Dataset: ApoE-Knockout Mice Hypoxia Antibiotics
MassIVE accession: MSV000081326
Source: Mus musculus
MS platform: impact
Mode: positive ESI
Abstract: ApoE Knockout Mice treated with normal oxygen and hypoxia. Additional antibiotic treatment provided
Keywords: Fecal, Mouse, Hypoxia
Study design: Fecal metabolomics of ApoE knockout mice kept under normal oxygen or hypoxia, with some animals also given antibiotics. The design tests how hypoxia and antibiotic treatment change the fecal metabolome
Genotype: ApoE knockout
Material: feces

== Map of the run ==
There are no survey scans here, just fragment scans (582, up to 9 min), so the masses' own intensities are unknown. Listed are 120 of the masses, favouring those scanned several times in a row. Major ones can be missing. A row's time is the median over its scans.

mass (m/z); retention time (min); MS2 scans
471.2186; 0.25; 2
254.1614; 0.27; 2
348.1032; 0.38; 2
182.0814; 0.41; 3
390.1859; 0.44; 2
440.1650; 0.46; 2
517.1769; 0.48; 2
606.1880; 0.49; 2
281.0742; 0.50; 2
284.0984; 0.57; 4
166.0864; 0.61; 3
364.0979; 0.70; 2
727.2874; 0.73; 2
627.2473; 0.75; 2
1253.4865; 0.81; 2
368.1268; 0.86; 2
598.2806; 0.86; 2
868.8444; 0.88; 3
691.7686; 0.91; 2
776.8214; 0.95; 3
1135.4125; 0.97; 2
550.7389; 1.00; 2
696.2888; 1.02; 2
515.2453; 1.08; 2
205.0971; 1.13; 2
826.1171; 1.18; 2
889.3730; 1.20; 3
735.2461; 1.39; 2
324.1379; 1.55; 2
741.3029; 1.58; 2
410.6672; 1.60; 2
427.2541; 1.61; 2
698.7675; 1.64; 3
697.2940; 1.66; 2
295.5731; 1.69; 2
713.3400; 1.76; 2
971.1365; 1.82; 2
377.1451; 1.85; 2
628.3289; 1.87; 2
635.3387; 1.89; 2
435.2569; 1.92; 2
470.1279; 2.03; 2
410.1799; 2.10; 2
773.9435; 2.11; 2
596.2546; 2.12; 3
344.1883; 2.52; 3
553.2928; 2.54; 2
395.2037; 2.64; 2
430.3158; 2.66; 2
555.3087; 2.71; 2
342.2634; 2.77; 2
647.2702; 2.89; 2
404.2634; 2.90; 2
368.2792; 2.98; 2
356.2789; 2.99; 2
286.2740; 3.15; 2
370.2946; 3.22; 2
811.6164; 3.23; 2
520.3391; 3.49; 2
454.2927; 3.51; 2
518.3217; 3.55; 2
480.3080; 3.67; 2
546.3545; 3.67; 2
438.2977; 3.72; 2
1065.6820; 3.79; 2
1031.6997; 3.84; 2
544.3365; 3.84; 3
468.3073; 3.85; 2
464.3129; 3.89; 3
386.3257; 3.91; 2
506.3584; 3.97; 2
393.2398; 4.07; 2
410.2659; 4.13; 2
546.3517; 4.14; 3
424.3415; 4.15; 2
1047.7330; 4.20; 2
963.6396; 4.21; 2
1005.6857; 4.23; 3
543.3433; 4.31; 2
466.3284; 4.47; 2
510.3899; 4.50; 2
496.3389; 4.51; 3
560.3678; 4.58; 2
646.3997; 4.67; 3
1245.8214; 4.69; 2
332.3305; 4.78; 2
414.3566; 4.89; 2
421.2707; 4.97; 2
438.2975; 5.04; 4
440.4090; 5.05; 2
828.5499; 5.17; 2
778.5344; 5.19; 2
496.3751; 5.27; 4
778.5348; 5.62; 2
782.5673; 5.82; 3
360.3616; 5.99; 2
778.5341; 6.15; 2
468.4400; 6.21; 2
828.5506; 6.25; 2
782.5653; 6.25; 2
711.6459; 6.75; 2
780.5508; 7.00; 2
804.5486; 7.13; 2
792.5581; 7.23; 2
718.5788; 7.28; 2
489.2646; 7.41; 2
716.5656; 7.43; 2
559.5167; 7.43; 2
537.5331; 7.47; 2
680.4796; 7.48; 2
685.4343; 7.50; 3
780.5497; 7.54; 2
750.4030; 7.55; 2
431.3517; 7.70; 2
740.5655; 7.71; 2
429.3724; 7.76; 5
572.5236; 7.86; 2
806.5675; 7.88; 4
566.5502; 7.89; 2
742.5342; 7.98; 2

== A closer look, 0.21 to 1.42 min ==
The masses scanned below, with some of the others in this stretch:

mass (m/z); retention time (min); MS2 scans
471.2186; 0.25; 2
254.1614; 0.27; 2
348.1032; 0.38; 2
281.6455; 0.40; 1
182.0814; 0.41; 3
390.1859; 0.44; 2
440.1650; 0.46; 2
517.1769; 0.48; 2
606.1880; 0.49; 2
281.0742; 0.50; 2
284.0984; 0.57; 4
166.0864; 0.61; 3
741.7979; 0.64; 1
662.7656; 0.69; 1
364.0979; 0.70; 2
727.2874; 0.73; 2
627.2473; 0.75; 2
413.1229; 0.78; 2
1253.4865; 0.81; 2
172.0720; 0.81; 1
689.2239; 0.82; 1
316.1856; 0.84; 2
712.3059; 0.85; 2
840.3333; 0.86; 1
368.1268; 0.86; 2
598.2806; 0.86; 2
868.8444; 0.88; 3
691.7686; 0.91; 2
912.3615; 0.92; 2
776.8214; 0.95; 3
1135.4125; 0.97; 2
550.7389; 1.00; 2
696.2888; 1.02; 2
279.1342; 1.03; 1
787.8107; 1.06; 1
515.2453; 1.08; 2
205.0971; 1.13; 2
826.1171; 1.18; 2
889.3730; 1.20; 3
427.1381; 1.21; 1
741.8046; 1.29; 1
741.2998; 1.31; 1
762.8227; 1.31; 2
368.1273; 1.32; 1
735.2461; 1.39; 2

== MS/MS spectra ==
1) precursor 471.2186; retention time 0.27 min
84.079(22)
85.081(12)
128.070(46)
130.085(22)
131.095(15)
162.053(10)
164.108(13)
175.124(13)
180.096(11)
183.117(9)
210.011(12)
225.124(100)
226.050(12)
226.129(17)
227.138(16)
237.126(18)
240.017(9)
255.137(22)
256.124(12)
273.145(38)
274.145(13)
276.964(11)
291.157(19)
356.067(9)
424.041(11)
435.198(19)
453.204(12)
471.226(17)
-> Tentative composition C18H35N2O12+. (p = 0.86).
Peak formulas, by exact mass: 84.079 C5H10N+; 128.070 C6H10NO2+; 130.085 C6H12NO2+; 175.124 C11H15N2+; 183.117 C14H15+; 225.124 C11H17N2O3+; 226.050 C13H8NO3+; 227.138 C11H19N2O3+; 237.126 C17H17O+; 255.137 C17H19O2+; 273.145 C12H21N2O5+; 274.145 C16H20NO3+; 291.157 C17H23O4+; 435.198 C18H31N2O10+; 453.204 C18H33N2O11+

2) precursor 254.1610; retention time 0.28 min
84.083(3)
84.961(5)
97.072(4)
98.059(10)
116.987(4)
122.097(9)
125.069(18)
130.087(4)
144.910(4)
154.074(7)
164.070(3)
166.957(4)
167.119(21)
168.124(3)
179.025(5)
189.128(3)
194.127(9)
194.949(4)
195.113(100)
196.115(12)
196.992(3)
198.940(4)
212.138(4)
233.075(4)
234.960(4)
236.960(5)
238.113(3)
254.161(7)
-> [M+H]+ of C11H19N5O2; a weak lead is Verpacamide A, NC(N)=NCCCC1NC(=O)C2CCCN2C1=O or something close to it. (p = 0.63). Class: Carboxylic acids and derivatives.
Peak formulas, by exact mass: 98.059 C5H8NO+; 122.097 C8H12N+; 130.087 C6H12NO2+; 167.119 C9H15N2O+; 194.127 C10H16N3O+; 195.113 C10H15N2O2+; 212.138 C10H18N3O2+; 254.161 C11H20N5O2+ (precursor)

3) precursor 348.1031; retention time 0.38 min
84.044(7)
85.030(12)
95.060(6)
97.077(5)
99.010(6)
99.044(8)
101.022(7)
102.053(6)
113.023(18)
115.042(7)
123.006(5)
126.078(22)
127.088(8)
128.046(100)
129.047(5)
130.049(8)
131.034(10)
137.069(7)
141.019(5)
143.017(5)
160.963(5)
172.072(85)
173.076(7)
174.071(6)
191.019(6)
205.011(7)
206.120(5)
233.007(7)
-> [M+H]+ of C12H17N3O9; probably Cc1ncc([N+](=O)[O-])n1CCOC1OC(C(=O)O)C(O)C(O)C1O or a near isomer. (p = 0.74). Class: Organooxygen compounds.
Peak formulas, by exact mass: 84.044 C4H6NO+; 95.060 C5H7N2+; 99.044 C5H7O2+; 102.053 C4H8NO2+; 113.023 C5H5O3+; 128.046 C4H6N3O2+; 131.034 C5H7O4+; 141.019 C6H5O4+; 172.072 C6H10N3O3+; 191.019 C6H7O7+

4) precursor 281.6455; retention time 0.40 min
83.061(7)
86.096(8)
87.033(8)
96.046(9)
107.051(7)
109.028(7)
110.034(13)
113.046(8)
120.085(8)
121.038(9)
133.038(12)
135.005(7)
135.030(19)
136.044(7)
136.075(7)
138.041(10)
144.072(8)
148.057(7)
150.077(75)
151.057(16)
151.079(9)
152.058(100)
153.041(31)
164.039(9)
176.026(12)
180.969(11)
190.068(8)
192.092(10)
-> No formula scored well. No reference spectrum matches.

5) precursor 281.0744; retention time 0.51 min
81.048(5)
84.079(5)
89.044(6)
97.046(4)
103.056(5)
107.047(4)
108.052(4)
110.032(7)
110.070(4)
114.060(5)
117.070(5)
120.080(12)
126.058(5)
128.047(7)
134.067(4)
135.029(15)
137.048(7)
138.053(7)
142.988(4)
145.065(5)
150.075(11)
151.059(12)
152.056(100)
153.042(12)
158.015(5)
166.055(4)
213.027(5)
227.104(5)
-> Tentative composition C10H14N2NaO6+. This ion alone may not settle the call. (p = 0.72).
Peak formulas, by exact mass: 107.047 C5H8NaO+; 117.070 C9H9+; 120.080 C8H10N+; 128.047 C7H7NNa+; 135.029 C4H7O5+; 145.065 C10H9O+; 150.075 C5H12NO4+; 151.059 C5H11O5+; 152.056 C4H10NO5+

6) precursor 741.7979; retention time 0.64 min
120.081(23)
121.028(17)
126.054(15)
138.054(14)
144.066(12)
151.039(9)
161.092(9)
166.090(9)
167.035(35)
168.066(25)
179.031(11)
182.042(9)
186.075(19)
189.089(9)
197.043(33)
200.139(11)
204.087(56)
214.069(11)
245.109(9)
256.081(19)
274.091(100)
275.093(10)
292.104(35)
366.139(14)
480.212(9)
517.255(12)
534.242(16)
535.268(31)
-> Small ions: 144.066 C6H10NO3+, 120.081 C8H10N+. Commonly read as 120.081 (phenylalanine immonium), though other structures fit. No formula scored well. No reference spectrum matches.

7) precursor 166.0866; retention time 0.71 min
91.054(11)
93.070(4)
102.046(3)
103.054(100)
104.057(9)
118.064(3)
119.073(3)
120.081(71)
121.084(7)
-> [M+H]+ of C9H11NO2; best candidate, uncertain: Phenylalanine, NC(Cc1ccccc1)C(=O)O. (p = 0.68).
Ranked candidates for C9H11NO2 [M+H]+: Phenylalanine, NC(Cc1ccccc1)C(=O)O, p=0.68; not listed, p=0.32
Peak formulas, by exact mass: 91.054 C7H7+; 93.070 C7H9+; 103.054 C8H7+; 120.081 C8H10N+

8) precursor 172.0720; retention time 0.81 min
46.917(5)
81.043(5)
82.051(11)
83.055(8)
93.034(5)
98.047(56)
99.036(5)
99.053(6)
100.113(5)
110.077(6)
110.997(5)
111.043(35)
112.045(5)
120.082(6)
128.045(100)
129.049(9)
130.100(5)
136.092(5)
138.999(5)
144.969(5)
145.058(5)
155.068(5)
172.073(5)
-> Tentative composition C6H10N3O3+. May be an in-source fragment. (p = 0.68).
Peak formulas, by exact mass: 128.045 C4H6N3O2+; 172.073 C6H10N3O3+ (precursor)

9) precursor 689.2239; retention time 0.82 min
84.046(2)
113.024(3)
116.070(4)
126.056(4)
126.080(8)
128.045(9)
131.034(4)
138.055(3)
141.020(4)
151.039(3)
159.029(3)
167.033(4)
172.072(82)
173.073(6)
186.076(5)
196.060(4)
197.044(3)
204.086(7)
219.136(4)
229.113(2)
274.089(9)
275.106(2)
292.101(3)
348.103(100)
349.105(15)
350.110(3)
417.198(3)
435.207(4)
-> Tentative composition C25H41N2O20+. This scan alone may not settle the call. (p = 0.70).
Peak formulas, by exact mass: 126.056 C6H8NO2+; 167.033 C8H7O4+; 186.076 C8H12NO4+; 204.086 C8H14NO5+; 348.103 C24H14NO2+

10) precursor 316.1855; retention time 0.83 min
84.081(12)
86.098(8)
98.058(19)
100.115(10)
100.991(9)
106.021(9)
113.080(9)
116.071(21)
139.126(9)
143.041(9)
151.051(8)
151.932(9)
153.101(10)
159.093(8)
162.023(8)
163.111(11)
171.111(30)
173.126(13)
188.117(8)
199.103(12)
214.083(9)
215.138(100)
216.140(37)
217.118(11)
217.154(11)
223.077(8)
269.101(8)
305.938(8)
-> Tentative composition C14H26N3O5+. (p = 0.56).
Ranked candidates for C14H25N3O5 [M+H]+: Thr-Val-Pro, CC(C)C(NC(=O)C(N)C(C)O)C(=O)N1CCCC1C(=O)O, p=0.08; CNC(CO)C(=O)N1CCCC1C(=O)NC(C(=O)O)C(C)C (in silico), p=0.03; not listed, p=0.89
Peak formulas, by exact mass: 84.081 C5H10N+; 116.071 C5H10NO2+; 151.051 C7H7N2O2+; 153.101 C8H13N2O+; 159.093 C10H11N2+; 163.111 C11H15O+; 171.111 C8H15N2O2+; 188.117 C11H14N3+; 215.138 C10H19N2O3+; 217.118 C9H17N2O4+; 217.154 C10H21N2O3+

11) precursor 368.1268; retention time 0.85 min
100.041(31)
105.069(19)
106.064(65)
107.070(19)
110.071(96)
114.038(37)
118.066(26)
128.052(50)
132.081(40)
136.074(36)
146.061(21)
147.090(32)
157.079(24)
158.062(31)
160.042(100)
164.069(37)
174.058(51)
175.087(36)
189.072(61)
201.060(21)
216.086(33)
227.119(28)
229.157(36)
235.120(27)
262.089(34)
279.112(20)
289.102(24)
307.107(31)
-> [M+H]+ of C16H21N3O5S; a weak lead is CC1(C)SC(C(NC(=O)C(N)c2ccccc2)C(=O)O)NC1C(=O)O or something close to it. (p = 0.52). Class: Carboxylic acids and derivatives.
Peak formulas, by exact mass: 105.069 C8H9+; 106.064 C7H8N+; 110.071 C5H8N3+; 114.038 C5H8NS+; 118.066 C8H8N+; 128.052 C6H10NS+; 132.081 C9H10N+; 136.074 C8H10NO+; 146.061 C9H8NO+; 147.090 C9H11N2+; 157.079 C7H13N2S+; 158.062 C7H12NOS+; 160.042 C6H10NO2S+; 164.069 C9H10NO2+; 174.058 C7H12NO2S+; 175.087 C10H11N2O+; 189.072 C12H13S+; 216.086 C9H14NO5+; 227.119 C14H15N2O+; 262.089 C14H16NO2S+

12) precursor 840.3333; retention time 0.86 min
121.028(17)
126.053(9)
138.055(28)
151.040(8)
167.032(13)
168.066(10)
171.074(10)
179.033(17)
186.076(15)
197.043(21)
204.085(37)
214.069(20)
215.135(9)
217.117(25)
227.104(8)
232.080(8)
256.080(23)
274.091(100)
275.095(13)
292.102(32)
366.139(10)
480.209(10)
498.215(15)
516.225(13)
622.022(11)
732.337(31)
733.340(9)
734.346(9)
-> Neutral losses: C12H20O10 to 516.225. No formula scored well. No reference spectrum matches.

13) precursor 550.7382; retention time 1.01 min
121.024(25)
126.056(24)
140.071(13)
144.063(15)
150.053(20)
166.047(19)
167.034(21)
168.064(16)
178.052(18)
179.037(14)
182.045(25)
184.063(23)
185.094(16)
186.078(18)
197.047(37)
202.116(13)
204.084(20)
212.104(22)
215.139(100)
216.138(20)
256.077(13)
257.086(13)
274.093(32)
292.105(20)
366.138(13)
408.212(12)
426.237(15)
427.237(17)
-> Small ions: 140.071 C7H10NO2+, 126.056 C6H8NO2+. No formula scored well. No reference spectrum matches.

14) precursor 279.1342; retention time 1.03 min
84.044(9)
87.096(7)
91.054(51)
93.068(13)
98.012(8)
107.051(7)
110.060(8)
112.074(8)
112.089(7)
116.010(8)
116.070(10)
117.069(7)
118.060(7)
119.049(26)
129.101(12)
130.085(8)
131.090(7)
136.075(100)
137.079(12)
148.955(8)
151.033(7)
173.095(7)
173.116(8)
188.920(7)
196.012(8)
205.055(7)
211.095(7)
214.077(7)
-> Ion C14H19N2O4+, likely [M+H]+ of C14H18N2O4; structure open. (p = 0.85). Class: Carboxylic acids and derivatives. This scan alone may not settle the call.
Peak formulas, by exact mass: 84.044 C4H6NO+; 91.054 C7H7+; 110.060 C6H8NO+; 112.074 C6H10NO+; 116.070 C5H10NO2+; 117.069 C9H9+; 119.049 C8H7O+; 129.101 C6H13N2O+; 130.085 C6H12NO2+; 136.075 C8H10NO+; 173.095 C12H13O+; 211.095 C11H15O4+

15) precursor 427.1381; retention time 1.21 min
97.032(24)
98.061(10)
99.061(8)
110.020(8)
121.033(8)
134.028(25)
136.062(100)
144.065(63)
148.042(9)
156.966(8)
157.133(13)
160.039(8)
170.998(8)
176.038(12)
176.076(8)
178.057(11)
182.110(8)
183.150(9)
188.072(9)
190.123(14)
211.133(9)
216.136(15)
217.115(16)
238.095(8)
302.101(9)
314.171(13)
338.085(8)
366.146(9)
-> Ion C16H23N6O6S+, likely [M+H]+ of C16H22N6O6S; structure open. This scan alone may not settle the call. (p = 0.71).
Ranked candidates for C16H22N6O6S [M+H]+: CC(=O)NC(CCSCC1OC(n2cnc3c(N)ncnc32)C(O)C1O)C(=O)O (in silico), p=0.08; CC(=O)N(CC1OC(n2cnc3c(N)ncnc32)C(O)C1O)C(CCS)C(=O)O, p=0.03; not listed, p=0.89
Peak formulas, by exact mass: 98.061 C5H8NO+; 136.062 C5H6N5+; 144.065 C6H10NO3+; 148.042 C5H10NO2S+; 157.133 C8H17N2O+; 160.039 C9H6NO2+; 176.038 C6H10NO3S+; 183.150 C10H19N2O+; 190.123 C12H16NO+

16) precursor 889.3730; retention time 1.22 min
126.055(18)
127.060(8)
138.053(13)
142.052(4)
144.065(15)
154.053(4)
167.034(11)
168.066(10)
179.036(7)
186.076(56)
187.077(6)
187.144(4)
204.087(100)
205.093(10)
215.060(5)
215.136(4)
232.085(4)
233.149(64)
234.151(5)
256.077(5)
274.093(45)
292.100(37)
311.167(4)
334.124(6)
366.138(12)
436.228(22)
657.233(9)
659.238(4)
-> Tentative composition C35H61N4O22+. (p = 0.71).
Peak formulas, by exact mass: 126.055 C6H8NO2+; 144.065 C6H10NO3+; 168.066 C8H10NO3+; 186.076 C8H12NO4+; 204.087 C8H14NO5+; 205.093 C6H13N4O4+; 232.085 C15H10N3+; 233.149 C10H21N2O4+; 274.093 C11H16NO7+

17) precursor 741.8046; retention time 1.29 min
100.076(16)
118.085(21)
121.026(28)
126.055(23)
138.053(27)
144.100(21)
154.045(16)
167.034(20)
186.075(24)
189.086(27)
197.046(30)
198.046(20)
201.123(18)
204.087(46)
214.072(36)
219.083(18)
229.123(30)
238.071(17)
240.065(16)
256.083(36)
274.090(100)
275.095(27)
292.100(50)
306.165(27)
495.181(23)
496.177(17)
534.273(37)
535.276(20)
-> Small ions: 118.085 C5H12NO2+, 100.076 C5H10NO+. No formula scored well. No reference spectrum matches.

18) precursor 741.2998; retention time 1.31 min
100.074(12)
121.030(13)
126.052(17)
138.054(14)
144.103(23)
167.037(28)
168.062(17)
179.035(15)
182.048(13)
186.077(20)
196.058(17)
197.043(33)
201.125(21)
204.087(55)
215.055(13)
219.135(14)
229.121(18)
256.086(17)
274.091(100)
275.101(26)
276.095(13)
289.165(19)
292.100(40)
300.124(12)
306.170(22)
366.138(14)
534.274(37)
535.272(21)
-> Small ions: 144.103 C7H14NO2+. No formula scored well. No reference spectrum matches.

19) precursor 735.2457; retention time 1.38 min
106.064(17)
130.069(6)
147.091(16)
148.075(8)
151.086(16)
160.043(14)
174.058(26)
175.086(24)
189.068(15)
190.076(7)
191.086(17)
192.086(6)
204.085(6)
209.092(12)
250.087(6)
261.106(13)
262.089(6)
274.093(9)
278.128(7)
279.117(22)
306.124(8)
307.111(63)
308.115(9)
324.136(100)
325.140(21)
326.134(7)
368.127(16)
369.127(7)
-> Tentative composition C32H43N6O10S2+. (p = 0.89).
Peak formulas, by exact mass: 106.064 C7H8N+; 130.069 C6H12NS+; 147.091 C9H11N2+; 148.075 C9H10NO+; 151.086 C8H11N2O+; 160.043 C6H10NO2S+; 174.058 C7H12NO2S+; 175.086 C10H11N2O+; 190.076 C5H12N5OS+; 209.092 C10H13N2O3+

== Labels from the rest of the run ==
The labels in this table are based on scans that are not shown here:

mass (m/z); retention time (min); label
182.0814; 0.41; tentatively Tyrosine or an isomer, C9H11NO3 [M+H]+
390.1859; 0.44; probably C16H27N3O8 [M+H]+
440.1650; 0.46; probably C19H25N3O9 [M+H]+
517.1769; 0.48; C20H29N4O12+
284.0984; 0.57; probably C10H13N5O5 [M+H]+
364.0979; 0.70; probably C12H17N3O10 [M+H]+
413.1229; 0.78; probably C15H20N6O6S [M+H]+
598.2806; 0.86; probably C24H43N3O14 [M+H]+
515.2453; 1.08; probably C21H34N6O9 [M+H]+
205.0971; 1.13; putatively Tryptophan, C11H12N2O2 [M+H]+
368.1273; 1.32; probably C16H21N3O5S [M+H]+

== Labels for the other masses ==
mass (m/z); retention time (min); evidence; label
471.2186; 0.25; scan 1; tentatively C18H35N2O12+
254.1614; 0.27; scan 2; tentatively Verpacamide A or an isomer, C11H19N5O2 [M+H]+
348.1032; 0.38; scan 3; likely Cc1ncc([N+](=O)[O-])n1CCOC1OC(C(=O)O)C(O)C(O)C1O or an isomer, C12H17N3O9 [M+H]+
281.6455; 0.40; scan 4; not assigned
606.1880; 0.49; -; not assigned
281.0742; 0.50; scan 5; tentatively C10H14N2NaO6+
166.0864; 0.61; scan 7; tentatively Phenylalanine, C9H11NO2 [M+H]+
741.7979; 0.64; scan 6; not assigned
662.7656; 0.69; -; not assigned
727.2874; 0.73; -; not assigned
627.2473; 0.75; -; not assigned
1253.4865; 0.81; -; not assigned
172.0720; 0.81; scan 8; tentatively C6H10N3O3+
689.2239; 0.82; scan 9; tentatively C25H41N2O20+
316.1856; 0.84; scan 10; tentatively C14H26N3O5+
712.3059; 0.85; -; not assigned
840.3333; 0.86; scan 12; not assigned
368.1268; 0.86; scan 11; tentatively CC1(C)SC(C(NC(=O)C(N)c2ccccc2)C(=O)O)NC1C(=O)O or an isomer, C16H21N3O5S [M+H]+
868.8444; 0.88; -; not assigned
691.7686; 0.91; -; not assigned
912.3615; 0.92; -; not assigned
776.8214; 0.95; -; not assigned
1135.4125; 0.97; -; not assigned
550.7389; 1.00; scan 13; not assigned
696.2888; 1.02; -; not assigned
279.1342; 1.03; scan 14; probably C14H18N2O4 [M+H]+
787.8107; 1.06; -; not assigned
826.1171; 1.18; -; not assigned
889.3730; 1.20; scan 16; tentatively C35H61N4O22+
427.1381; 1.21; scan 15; probably C16H22N6O6S [M+H]+
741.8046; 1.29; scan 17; not assigned
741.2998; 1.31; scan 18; not assigned
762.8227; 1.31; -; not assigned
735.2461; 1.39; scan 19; tentatively C32H43N6O10S2+